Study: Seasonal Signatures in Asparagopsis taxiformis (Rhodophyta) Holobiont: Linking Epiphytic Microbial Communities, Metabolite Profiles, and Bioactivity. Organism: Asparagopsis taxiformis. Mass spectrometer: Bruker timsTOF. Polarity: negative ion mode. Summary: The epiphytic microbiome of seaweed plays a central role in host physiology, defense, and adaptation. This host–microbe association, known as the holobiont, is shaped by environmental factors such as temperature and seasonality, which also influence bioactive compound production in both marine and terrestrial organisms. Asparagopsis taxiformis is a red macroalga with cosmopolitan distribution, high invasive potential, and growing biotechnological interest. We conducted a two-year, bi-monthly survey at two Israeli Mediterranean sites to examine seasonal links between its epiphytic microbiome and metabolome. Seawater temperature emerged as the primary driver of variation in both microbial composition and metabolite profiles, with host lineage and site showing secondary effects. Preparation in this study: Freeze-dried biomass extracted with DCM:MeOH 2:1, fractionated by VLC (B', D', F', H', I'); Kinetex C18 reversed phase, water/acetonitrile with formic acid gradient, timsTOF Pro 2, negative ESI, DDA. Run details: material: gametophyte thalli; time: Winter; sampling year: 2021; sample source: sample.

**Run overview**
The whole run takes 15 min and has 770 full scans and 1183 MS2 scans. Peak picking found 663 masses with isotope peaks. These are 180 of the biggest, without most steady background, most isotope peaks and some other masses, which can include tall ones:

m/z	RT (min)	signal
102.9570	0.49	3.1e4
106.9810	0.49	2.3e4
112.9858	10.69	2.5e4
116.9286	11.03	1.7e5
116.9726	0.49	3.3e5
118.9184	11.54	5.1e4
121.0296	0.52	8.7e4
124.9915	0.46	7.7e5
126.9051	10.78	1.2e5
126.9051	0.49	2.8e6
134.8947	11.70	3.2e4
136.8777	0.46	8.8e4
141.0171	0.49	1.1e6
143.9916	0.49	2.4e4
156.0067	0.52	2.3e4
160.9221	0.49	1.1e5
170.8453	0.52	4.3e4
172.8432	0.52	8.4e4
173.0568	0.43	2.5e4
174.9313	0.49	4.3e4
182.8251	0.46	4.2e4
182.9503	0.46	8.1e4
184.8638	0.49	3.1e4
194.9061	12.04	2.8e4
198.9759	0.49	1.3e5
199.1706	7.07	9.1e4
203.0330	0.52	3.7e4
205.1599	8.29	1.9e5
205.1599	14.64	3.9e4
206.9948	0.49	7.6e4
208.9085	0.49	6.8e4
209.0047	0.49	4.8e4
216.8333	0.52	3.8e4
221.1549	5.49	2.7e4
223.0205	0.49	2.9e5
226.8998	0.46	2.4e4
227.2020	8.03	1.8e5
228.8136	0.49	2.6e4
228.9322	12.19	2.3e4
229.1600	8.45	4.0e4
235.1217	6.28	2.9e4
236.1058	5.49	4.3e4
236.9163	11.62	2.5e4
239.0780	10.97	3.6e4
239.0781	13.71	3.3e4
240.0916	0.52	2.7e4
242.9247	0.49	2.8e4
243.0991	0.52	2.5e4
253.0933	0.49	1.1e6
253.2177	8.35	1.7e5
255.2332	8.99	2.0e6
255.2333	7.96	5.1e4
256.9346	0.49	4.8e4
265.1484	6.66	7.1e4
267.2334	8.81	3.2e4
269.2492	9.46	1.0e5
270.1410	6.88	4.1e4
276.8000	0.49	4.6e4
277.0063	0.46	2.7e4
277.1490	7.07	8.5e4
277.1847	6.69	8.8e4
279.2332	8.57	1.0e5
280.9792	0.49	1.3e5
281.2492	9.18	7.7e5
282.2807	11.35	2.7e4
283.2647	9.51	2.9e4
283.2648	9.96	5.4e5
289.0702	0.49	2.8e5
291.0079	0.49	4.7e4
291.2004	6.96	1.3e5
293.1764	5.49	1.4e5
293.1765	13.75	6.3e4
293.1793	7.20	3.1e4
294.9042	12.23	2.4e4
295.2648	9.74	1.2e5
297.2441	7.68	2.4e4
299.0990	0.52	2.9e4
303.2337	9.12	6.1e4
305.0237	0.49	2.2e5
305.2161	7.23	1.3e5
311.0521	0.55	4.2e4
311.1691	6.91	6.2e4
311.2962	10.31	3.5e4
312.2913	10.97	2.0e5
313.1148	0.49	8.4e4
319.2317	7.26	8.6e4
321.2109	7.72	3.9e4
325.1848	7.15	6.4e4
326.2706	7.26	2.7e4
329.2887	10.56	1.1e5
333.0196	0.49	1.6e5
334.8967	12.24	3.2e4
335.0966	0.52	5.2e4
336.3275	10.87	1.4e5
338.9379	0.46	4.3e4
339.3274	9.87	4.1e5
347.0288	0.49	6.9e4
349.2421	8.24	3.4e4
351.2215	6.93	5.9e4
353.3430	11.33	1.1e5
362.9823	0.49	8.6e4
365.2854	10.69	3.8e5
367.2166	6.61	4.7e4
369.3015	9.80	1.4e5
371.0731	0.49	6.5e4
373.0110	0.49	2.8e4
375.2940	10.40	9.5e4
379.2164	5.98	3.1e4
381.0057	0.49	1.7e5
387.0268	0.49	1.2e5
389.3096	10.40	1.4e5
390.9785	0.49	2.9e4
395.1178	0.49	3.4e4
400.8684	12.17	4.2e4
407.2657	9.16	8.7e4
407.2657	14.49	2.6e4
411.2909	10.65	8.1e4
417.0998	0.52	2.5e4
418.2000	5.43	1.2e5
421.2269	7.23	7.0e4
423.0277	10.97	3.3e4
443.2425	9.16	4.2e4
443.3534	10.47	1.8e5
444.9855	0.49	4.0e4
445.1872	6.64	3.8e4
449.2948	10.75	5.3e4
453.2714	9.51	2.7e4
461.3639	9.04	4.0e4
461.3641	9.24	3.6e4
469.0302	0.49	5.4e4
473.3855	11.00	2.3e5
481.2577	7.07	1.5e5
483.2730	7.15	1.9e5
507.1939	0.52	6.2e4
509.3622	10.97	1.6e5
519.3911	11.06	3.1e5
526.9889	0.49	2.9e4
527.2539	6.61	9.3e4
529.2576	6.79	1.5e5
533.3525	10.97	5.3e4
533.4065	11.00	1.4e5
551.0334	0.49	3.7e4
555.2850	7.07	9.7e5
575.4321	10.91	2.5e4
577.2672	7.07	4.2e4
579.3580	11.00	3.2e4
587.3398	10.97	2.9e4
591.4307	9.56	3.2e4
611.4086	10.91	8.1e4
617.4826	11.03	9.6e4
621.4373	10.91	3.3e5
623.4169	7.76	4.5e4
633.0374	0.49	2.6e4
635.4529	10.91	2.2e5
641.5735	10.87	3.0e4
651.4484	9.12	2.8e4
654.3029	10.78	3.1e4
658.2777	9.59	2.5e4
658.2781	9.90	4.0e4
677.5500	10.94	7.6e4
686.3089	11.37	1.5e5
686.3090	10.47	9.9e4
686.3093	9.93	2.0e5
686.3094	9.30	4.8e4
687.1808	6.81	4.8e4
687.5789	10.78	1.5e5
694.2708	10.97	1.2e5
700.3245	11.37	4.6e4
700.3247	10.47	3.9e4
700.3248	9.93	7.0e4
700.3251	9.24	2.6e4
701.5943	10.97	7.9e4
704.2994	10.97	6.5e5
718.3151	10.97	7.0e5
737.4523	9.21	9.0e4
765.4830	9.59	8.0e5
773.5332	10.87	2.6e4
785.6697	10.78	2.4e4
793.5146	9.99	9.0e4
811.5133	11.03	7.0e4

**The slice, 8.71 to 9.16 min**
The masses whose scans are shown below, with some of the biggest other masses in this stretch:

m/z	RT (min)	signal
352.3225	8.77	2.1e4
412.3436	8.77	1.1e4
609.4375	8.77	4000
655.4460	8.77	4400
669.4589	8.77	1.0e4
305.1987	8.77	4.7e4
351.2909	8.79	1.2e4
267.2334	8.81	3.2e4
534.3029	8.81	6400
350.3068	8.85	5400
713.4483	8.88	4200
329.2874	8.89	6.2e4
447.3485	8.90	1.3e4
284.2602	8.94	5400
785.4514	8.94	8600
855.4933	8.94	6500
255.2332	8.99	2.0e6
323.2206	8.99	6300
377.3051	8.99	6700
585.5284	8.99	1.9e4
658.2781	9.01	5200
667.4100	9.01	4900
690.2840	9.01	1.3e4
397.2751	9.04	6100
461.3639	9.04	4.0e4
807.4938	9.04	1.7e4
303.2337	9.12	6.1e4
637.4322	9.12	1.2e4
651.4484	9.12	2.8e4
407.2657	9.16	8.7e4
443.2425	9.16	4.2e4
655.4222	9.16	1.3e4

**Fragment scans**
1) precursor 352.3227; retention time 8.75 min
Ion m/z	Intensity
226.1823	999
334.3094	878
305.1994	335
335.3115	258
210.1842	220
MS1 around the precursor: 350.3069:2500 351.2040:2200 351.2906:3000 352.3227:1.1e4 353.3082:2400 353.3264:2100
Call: Composition C22H42NO2-; not identified further. This scan alone may not settle the call.

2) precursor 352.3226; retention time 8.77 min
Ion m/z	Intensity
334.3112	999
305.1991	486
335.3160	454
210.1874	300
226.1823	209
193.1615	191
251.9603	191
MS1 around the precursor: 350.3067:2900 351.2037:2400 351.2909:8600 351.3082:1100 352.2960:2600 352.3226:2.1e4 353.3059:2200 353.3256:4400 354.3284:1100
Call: C22H42NO2-; most likely C22H43NO2 as [M-H]-. No structure assigned.
Annotated peaks:
  334.3112: C22H40NO-
  226.1823: C13H24NO2-
  210.1874: C13H24NO-

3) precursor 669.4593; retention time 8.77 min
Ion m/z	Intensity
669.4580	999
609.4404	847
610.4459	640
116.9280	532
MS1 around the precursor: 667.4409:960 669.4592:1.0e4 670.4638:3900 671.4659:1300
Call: Best ion formula, uncertain: C37H65O10-.

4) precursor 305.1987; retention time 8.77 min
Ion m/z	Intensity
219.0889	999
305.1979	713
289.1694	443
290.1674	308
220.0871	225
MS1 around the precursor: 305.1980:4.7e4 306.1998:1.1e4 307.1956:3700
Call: Best ion formula, uncertain: C15H29O6-. This scan alone may not settle the call.

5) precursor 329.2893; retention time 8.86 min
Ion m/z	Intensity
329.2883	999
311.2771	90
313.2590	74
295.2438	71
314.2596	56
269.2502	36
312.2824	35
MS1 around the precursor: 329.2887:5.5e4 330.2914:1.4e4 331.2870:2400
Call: Best ion formula, uncertain: C20H41OS-. This scan alone may not settle the call.

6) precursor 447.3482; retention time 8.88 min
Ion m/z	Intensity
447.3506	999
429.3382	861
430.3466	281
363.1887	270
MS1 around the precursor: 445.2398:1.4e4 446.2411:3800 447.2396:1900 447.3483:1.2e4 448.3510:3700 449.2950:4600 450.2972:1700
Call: C28H47O4-; most likely C28H48O4 as [M-H]-. No structure assigned.
Chance of each structure for C28H48O4 [M-H]-:
  ergost-7-ene-3beta, 5alpha, 6beta, 9alpha-tetrol, CC(C)C(C)CCC(C)C1CCC2C3=CC(O)C4(O)CC(O)CCC4(C)C3(O)CCC21C, p=7%
  C=C(CCC(C)C1CCC2C3CC(O)C4(O)CC(O)CC(O)C4(C)C3CCC12C)C(C)C, p=4%
  not listed, p=89%
Annotated peaks:
  447.3506: C28H47O4- (precursor)
  430.3466: C28H46O3-•
  429.3382: C28H45O3-

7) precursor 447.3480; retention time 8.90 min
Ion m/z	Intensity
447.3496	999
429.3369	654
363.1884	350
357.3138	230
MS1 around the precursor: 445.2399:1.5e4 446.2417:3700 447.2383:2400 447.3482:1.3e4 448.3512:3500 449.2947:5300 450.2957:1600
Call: Best ion formula, uncertain: C28H47O4-. This scan alone may not settle the call.
Annotated peaks:
  447.3496: C28H47O4- (precursor)
  429.3369: C28H45O3-

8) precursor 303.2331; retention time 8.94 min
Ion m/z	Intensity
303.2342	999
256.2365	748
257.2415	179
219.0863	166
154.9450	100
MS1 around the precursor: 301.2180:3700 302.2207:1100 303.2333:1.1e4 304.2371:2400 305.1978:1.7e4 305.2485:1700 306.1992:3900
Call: Best ion formula, uncertain: C20H31O2-. This scan alone may not settle the call. Much of the strong signal is not assigned to this ion.

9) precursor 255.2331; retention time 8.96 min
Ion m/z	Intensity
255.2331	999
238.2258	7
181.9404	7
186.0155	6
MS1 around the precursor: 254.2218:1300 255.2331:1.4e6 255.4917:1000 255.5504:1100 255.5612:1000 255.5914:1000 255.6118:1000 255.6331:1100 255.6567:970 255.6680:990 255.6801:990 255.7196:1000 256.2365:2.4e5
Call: Composition C16H31O2-; not identified further.

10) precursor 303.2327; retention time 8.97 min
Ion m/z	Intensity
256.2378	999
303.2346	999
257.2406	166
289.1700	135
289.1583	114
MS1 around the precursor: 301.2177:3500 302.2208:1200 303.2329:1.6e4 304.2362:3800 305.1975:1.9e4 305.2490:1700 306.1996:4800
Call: Best ion formula, uncertain: C20H31O2-. This scan alone may not settle the call. Much of the strong signal is not assigned to this ion.

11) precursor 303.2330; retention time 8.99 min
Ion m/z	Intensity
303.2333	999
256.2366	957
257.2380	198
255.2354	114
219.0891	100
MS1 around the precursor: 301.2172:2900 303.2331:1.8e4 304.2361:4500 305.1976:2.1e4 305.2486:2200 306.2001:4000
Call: Best ion formula, uncertain: C20H31O2-. This scan alone may not settle the call. Much of the strong signal is not assigned to this ion.

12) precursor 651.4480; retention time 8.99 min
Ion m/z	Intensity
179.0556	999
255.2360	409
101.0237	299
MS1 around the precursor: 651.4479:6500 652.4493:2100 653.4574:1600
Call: Best ion formula, uncertain: C37H63O9-.
Annotated peaks:
  179.0556: C6H11O6-
  101.0237: C4H5O3-

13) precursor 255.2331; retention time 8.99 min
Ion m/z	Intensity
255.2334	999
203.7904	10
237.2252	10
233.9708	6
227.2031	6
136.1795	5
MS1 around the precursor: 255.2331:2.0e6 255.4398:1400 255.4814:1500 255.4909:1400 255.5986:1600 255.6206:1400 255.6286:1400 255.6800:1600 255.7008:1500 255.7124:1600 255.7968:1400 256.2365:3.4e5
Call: Composition C16H31O2-; not identified further.

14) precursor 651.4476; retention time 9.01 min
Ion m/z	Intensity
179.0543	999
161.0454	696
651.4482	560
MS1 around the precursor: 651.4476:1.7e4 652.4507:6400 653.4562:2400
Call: Best ion formula, uncertain: C37H63O9-. This scan alone may not settle the call.

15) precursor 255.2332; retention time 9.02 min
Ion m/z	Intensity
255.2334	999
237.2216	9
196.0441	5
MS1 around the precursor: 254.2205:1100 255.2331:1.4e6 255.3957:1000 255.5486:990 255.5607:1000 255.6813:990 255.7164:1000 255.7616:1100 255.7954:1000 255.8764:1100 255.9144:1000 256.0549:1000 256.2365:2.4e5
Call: Composition C16H31O2-; not identified further. This scan alone may not settle the call.
Annotated peaks:
  255.2334: C16H31O2- (precursor)
  237.2216: C16H29O-

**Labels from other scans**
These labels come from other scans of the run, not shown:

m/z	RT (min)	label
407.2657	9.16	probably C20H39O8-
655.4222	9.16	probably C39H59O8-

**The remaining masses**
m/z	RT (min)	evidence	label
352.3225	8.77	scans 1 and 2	probably C22H43NO2 [M-H]-
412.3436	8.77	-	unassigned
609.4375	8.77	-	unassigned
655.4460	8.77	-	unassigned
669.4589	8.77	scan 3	tentatively C37H65O10-
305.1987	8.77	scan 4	tentatively C15H29O6-
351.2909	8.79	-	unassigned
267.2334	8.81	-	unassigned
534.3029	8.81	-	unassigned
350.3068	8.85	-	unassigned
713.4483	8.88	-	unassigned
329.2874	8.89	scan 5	tentatively C20H41OS-
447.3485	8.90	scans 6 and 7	probably C28H48O4 [M-H]-
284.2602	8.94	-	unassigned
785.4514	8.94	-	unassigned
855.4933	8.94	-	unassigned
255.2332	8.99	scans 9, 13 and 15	probably C16H31O2-
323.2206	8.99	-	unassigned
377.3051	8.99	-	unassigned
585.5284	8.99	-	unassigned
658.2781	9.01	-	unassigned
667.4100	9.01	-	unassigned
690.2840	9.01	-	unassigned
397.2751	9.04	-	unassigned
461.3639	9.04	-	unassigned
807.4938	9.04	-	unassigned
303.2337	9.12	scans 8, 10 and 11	tentatively C20H31O2- (the spectrum may be mixed)
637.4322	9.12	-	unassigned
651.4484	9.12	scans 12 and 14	tentatively C37H63O9-
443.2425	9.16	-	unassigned